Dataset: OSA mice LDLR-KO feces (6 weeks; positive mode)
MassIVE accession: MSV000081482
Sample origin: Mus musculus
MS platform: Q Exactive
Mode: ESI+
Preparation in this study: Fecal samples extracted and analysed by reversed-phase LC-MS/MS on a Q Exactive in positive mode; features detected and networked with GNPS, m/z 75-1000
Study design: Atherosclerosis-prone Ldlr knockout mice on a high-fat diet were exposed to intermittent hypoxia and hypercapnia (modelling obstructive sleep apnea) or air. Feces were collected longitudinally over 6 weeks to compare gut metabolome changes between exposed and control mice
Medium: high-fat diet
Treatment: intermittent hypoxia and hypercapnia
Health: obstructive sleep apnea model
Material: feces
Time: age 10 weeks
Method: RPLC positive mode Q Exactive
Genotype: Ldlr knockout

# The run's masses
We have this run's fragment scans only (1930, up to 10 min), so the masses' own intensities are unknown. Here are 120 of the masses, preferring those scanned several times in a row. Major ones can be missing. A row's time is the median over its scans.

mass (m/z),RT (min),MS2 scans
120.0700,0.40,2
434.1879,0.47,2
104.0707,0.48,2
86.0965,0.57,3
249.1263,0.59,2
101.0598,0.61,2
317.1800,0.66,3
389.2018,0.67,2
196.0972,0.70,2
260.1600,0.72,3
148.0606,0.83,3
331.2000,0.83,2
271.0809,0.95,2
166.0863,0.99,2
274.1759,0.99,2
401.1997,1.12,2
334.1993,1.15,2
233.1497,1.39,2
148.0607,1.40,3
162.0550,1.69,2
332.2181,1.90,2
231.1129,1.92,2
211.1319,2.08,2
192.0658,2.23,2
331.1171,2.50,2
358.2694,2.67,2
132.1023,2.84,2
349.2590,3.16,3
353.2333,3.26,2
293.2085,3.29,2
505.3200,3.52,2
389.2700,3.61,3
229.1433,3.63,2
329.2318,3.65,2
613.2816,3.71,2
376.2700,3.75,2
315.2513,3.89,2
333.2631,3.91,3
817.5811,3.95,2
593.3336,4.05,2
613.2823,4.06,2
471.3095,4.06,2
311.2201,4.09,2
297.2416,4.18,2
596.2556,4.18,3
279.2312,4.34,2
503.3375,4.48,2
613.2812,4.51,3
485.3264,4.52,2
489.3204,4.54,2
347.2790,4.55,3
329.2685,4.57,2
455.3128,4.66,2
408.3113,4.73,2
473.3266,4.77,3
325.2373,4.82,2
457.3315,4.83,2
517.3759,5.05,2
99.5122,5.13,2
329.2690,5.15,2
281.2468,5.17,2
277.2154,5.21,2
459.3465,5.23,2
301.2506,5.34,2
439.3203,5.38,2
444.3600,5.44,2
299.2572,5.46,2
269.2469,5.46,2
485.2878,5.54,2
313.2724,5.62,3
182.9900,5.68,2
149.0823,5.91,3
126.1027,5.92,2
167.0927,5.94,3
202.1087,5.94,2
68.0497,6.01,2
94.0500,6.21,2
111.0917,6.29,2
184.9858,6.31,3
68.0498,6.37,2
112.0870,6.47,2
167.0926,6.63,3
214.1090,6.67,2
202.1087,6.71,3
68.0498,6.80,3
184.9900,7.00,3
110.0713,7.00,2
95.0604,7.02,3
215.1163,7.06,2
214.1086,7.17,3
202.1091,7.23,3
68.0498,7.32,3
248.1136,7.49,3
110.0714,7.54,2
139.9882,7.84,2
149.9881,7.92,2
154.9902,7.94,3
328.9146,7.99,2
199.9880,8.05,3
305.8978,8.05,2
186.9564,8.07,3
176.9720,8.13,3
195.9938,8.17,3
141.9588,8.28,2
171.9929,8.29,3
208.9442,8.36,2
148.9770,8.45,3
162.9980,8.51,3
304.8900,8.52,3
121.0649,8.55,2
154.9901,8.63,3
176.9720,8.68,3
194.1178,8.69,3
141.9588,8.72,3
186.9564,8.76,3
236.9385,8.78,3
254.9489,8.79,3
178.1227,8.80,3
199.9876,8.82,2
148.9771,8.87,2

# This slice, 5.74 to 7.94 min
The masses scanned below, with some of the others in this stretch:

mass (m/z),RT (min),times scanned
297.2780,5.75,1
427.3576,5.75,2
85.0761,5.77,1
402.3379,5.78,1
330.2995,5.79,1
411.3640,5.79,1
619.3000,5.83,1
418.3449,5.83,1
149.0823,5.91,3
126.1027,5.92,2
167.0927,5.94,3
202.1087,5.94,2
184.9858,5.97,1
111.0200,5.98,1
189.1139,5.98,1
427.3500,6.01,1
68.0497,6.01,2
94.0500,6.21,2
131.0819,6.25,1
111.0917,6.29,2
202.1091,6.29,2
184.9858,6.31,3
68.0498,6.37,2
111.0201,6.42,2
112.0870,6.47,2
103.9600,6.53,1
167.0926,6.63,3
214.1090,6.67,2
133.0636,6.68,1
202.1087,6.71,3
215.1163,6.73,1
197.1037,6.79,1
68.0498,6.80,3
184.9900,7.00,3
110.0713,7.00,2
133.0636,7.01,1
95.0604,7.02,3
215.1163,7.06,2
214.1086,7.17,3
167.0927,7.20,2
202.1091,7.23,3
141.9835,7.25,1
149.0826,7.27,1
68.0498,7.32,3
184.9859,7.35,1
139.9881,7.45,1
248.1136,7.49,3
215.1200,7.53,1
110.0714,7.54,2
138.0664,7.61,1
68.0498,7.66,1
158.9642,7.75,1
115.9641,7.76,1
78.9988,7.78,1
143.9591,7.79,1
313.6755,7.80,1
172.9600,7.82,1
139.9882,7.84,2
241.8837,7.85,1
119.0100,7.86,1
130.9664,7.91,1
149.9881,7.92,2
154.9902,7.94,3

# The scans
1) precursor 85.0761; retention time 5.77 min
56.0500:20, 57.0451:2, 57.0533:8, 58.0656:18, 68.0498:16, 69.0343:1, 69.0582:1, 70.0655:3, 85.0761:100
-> Composition C4H9N2+; not identified further.
Fragment ions:
  56.0500 C3H6N+ loss of CH3N
  57.0451 C2H5N2+ loss of C2H4
  58.0656 C3H8N+ loss of HCN
  68.0498 C4H6N+ loss of NH3
  85.0761 precursor

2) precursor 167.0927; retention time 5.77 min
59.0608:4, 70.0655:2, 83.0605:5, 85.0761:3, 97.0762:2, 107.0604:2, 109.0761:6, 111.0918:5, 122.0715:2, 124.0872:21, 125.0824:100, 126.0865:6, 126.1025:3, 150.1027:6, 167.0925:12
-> Ion C7H11N4O+, likely [M+H]+ of C7H10N4O; structure open.
Chance of each structure for C7H10N4O [M+H]+:
  CC(=O)Nc1nc(C)nc(C)n1 (in silico) 0.06
  CC(=O)Nc1nnc(C)c(C)n1 (in silico) 0.05
  N-[6-(methylamino)pyrimidin-4-yl]acetamide, CNc1cc(NC(C)=O)ncn1 0.04
  other 0.85
Fragment ions:
  83.0605 C4H7N2+ loss of C3H4N2O
  109.0761 C6H9N2+ loss of CH2N2O
  111.0918 C6H11N2+ loss of CN2O
  124.0872 C6H10N3+ loss of HNCO
  125.0824 C5H9N4+ loss of C2H2O
  167.0925 precursor

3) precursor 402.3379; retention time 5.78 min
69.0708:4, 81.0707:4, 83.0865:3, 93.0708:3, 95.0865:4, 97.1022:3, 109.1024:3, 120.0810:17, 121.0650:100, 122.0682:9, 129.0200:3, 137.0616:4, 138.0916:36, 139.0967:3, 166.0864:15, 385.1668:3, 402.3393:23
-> Ion C26H44NO2+, likely [M+H]+ of C26H43NO2; structure open.
Fragment ions:
  69.0708 C5H9+
  81.0707 C6H9+
  95.0865 C7H11+
  120.0810 C8H10N+
  121.0650 C8H9O+
  138.0916 C8H12NO+
  166.0864 C9H12NO2+
  402.3393 precursor

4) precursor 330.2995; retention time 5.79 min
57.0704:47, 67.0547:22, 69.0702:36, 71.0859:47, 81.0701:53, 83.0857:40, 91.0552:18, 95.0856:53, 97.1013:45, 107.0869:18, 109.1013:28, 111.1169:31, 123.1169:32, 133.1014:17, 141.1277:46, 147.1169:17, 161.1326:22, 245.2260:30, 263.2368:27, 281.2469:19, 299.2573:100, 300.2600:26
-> Ion C19H40NO3+, likely [M+NH4]+ of C19H36O3; structure open.
Fragment ions:
  57.0704 C4H9+
  67.0547 C5H7+
  69.0702 C5H9+
  71.0859 C5H11+
  81.0701 C6H9+
  83.0857 C6H11+
  91.0552 C7H7+
  95.0856 C7H11+
  97.1013 C7H13+
  107.0869 C8H11+
  109.1013 C8H13+
  111.1169 C8H15+
  123.1169 C9H15+
  133.1014 C10H13+
  141.1277 C9H17O+
  147.1169 C11H15+
  161.1326 C12H17+
  245.2260 C18H29+
  263.2368 C18H31O+
  281.2469 C18H33O2+
  299.2573 C18H35O3+ loss of CH5N

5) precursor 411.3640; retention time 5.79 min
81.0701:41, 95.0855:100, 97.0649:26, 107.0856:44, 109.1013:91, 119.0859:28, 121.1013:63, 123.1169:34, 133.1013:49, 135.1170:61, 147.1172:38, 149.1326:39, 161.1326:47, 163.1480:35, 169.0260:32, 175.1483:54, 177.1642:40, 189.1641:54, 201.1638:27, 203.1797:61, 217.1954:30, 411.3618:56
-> Composition C29H47O+; not identified further. Class: Prenol lipids.
Fragment ions:
  81.0701 C6H9+
  95.0855 C7H11+
  97.0649 C6H9O+
  107.0856 C8H11+
  109.1013 C8H13+
  119.0859 C9H11+
  123.1169 C9H15+
  133.1013 C10H13+
  135.1170 C10H15+
  147.1172 C11H15+
  149.1326 C11H17+
  161.1326 C12H17+
  163.1480 C12H19+
  175.1483 C13H19+
  177.1642 C13H21+
  189.1641 C14H21+
  201.1638 C15H21+
  203.1797 C15H23+
  217.1954 C16H25+
  411.3618 precursor

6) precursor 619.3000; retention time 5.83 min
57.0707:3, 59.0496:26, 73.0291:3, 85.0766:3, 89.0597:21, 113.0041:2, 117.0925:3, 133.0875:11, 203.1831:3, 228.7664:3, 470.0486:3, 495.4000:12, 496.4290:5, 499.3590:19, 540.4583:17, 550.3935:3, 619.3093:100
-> Small ions: 89.0597 C4H9O2+, 85.0766 C4H9N2+, 73.0291 C3H5O2+, 59.0496 C3H7O+, 57.0707 C4H9+.

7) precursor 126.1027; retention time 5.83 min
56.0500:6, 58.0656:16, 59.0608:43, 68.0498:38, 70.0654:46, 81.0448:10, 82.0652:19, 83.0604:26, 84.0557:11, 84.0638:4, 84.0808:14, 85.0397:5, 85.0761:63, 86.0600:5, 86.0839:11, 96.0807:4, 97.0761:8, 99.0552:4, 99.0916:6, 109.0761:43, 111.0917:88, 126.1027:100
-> Composition C6H12N3+; not identified further.
Fragment ions:
  56.0500 C3H6N+ loss of C3H6N2
  58.0656 C3H8N+ loss of C3H4N2
  59.0608 C2H7N2+ loss of C4H5N
  68.0498 C4H6N+ loss of C2H6N2
  70.0654 C4H8N+ loss of C2H4N2
  81.0448 C4H5N2+ loss of C2H7N
  82.0652 C5H8N+ loss of CH4N2
  83.0604 C4H7N2+ loss of C2H5N
  84.0557 C3H6N3+ loss of C3H6
  84.0808 C5H10N+ loss of CH2N2
  85.0761 C4H9N2+ loss of C2H3N
  97.0761 C5H9N2+ loss of CH3N
  99.0916 C5H11N2+ loss of HCN
  109.0761 C6H9N2+ loss of NH3
  126.1027 precursor

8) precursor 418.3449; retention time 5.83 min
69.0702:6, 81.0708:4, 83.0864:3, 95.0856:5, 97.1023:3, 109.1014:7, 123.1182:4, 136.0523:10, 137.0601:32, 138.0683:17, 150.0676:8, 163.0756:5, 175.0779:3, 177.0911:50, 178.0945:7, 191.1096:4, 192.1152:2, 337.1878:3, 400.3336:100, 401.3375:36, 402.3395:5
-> Precursor loses H2O to 400.3336. Candidate ion formulas, none certain: C25H44N3O2+ 0.50. Top candidate: [M+H]+ of C25H43N3O2. Under C25H44N3O2+: fragments: 400.3336 C25H42N3O+, 177.0911 C11H13O2+, 163.0756 C10H11O2+, 137.0601 C8H9O2+, 109.1014 C8H13+, 95.0856 C7H11+, 69.0702 C5H9+.

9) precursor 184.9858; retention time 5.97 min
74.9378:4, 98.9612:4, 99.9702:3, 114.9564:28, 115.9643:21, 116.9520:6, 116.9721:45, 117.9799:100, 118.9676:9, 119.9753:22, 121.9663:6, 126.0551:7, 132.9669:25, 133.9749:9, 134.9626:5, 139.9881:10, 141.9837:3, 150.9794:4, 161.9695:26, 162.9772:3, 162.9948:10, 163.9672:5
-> Reads as inorganic or metal-containing ion.

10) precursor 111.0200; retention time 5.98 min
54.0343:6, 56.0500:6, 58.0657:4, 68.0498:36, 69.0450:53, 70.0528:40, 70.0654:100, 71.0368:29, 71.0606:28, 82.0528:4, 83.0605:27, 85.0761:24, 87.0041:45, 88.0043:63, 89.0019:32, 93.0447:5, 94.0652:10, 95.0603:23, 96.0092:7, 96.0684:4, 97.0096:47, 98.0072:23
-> Small ions: 96.0092 C4H2NO2+.

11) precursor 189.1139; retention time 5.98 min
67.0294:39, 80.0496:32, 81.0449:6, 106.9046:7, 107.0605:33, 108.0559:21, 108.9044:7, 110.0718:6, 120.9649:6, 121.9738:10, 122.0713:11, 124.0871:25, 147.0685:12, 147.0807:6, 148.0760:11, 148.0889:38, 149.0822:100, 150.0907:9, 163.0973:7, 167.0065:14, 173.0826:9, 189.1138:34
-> Tentative composition C10H13N4+.
Fragment ions:
  67.0294 C3H3N2+
  80.0496 C5H6N+
  81.0449 C4H5N2+
  107.0605 C6H7N2+ loss of C4H6N2
  108.0559 C5H6N3+ loss of C5H7N
  110.0718 C5H8N3+ loss of C5H5N
  122.0713 C6H8N3+ loss of C4H5N
  124.0871 C6H10N3+ loss of C4H3N
  149.0822 C7H9N4+ loss of C3H4
  163.0973 C8H11N4+ loss of C2H2
  173.0826 C9H9N4+ loss of CH4
  189.1138 precursor

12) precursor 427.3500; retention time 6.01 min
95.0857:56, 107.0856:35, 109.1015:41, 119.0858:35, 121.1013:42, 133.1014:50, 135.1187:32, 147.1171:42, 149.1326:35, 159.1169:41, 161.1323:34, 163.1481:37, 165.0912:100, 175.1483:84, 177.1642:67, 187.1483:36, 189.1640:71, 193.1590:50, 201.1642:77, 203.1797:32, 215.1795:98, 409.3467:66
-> Small ions: 163.1481 C12H19+, 161.1323 C12H17+, 159.1169 C12H15+, 149.1326 C11H17+, 147.1171 C11H15+, 133.1014 C10H13+, 119.0858 C9H11+, 109.1015 C8H13+, 107.0856 C8H11+, 95.0857 C7H11+. Candidate ion formulas, none certain: C24H47N2O4+ 0.14.

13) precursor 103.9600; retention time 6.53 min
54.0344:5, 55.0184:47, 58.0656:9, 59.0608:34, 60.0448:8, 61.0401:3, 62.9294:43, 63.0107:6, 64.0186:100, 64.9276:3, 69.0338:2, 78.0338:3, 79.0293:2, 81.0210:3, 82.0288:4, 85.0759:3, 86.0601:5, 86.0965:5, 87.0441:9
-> Not annotated.

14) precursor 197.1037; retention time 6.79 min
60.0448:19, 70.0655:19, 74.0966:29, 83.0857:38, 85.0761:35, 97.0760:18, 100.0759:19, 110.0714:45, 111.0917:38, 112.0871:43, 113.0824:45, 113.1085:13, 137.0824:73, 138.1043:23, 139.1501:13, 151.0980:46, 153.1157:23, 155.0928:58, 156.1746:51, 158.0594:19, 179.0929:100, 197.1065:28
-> Tentative composition C8H13N4O2+. This scan alone may not settle the call.
Fragment ions:
  60.0448 C2H6NO+
  70.0655 C4H8N+
  83.0857 C6H11+
  85.0761 C4H9N2+
  97.0760 C5H9N2+
  100.0759 C5H10NO+ loss of C3H3N3O
  110.0714 C5H8N3+ loss of C3H5NO2
  111.0917 C6H11N2+ loss of C2H2N2O2
  112.0871 C5H10N3+ loss of C3H3NO2
  113.0824 C4H9N4+ loss of C4H4O2
  113.1085 C6H13N2+ loss of C2N2O2
  137.0824 C6H9N4+ loss of C2H4O2
  151.0980 C7H11N4+ loss of CH2O2
  155.0928 C6H11N4O+ loss of C2H2O
  179.0929 C8H11N4O+ loss of H2O

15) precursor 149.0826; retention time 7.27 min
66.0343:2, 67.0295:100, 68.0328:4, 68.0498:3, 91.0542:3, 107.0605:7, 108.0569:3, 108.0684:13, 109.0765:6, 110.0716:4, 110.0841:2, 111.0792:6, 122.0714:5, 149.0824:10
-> Ion C7H9N4+, likely [M+H]+ of C7H8N4; structure open.
Chance of each structure for C7H8N4 [M+H]+:
  (2,6-dimethylpyrimidin-4-yl)cyanamide, Cc1cc(NC#N)nc(C)n1 0.22
  (4,6-Dimethylpyrimidin-2-yl)cyanamide, Cc1cc(C)nc(NC#N)n1 0.14
  5,7-dimethyl-[1,2,4]triazolo[1,5-a]pyrimidine, Cc1cc(C)n2ncnc2n1 0.10
  other 0.54
Fragment ions:
  67.0295 C3H3N2+ loss of C4H6N2
  107.0605 C6H7N2+ loss of CH2N2
  108.0684 C6H8N2+•
  109.0765 C6H9N2+ loss of CN2
  122.0714 C6H8N3+ loss of HCN
  149.0824 precursor

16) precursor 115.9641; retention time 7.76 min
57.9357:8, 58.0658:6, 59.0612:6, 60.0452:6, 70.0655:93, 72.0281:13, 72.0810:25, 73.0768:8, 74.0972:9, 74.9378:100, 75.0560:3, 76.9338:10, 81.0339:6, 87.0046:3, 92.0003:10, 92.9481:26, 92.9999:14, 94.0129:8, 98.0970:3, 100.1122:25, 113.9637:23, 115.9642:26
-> Likely nickel adduct ion: NiC2H4NO+. This scan alone may not settle the call.

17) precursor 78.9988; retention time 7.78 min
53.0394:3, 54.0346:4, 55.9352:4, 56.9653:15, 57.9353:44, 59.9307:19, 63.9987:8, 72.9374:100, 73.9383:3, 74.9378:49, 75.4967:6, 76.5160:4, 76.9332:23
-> Reads as inorganic or metal-containing ion.

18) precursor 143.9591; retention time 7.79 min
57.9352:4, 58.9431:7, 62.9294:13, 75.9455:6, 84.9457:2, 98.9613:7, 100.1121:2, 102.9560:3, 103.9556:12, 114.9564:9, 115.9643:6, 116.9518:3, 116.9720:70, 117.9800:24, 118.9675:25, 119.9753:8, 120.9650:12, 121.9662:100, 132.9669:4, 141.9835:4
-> Reads as inorganic or metal-containing ion.

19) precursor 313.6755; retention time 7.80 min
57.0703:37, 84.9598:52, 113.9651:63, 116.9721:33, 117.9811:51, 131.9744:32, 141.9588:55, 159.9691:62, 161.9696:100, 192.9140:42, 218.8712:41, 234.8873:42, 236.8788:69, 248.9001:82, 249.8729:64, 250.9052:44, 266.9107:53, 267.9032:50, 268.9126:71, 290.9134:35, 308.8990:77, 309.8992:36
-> Reads as inorganic or metal-containing ion.

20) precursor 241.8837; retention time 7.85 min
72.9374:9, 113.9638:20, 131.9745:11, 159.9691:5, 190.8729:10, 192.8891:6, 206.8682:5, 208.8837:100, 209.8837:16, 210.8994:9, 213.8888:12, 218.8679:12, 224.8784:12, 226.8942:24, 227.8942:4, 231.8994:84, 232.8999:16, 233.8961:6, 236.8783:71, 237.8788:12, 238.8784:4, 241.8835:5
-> Reads as inorganic or metal-containing ion.

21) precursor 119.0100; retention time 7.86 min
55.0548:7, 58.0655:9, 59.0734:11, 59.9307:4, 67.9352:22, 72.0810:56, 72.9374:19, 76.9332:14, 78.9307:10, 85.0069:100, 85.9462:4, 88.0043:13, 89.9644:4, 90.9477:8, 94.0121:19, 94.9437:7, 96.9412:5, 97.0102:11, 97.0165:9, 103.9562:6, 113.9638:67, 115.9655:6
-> Not annotated.

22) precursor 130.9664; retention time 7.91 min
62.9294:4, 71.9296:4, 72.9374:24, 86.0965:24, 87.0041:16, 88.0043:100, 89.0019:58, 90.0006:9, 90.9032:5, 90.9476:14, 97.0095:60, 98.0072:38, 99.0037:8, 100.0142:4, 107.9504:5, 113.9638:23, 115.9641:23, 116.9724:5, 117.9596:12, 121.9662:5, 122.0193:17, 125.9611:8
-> Likely copper adduct ion: CuC3H4N2+. This scan alone may not settle the call.

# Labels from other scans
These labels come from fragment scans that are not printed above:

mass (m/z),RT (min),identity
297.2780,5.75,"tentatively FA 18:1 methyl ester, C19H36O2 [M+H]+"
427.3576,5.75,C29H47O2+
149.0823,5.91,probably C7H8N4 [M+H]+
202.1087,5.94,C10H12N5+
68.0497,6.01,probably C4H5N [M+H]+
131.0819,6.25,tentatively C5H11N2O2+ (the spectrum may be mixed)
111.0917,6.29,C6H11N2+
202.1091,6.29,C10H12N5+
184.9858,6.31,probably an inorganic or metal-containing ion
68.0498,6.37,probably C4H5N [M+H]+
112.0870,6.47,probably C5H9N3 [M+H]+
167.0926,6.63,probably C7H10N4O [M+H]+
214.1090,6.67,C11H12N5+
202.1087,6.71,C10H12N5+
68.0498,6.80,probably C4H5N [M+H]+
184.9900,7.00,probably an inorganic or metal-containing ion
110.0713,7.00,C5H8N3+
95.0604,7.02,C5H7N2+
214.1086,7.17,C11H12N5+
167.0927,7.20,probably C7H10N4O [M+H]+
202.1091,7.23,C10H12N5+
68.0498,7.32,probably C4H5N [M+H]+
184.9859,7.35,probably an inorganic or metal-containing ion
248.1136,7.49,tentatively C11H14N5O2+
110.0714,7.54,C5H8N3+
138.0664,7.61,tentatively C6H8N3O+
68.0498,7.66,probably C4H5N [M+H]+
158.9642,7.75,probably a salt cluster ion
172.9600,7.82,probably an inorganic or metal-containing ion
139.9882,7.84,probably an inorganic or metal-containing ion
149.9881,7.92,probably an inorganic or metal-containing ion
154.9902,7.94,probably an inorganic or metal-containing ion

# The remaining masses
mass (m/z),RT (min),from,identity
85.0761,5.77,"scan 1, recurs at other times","C4H9N2+ (perhaps background, or a peak's tail)"
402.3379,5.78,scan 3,probably C26H43NO2 [M+H]+
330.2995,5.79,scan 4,probably C19H36O3 [M+NH4]+
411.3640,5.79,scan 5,C29H47O+
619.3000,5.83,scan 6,unassigned
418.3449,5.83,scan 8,unassigned
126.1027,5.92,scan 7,C6H12N3+
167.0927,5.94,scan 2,probably C7H10N4O [M+H]+
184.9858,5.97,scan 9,probably an inorganic or metal-containing ion
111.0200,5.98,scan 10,unassigned
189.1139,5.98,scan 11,tentatively C10H13N4+
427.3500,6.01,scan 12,unassigned
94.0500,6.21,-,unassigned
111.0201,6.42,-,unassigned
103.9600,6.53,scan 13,unassigned
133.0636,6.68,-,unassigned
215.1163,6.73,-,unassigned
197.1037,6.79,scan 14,tentatively C8H13N4O2+
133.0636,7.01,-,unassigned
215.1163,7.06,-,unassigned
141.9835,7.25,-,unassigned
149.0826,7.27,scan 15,probably C7H8N4 [M+H]+
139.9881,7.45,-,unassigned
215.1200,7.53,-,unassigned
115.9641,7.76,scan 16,probably a nickel adduct ion
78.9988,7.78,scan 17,probably an inorganic or metal-containing ion
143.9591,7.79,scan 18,probably an inorganic or metal-containing ion
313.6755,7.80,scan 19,probably an inorganic or metal-containing ion
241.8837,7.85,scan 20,probably an inorganic or metal-containing ion
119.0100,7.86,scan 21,unassigned
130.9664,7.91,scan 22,probably a copper adduct ion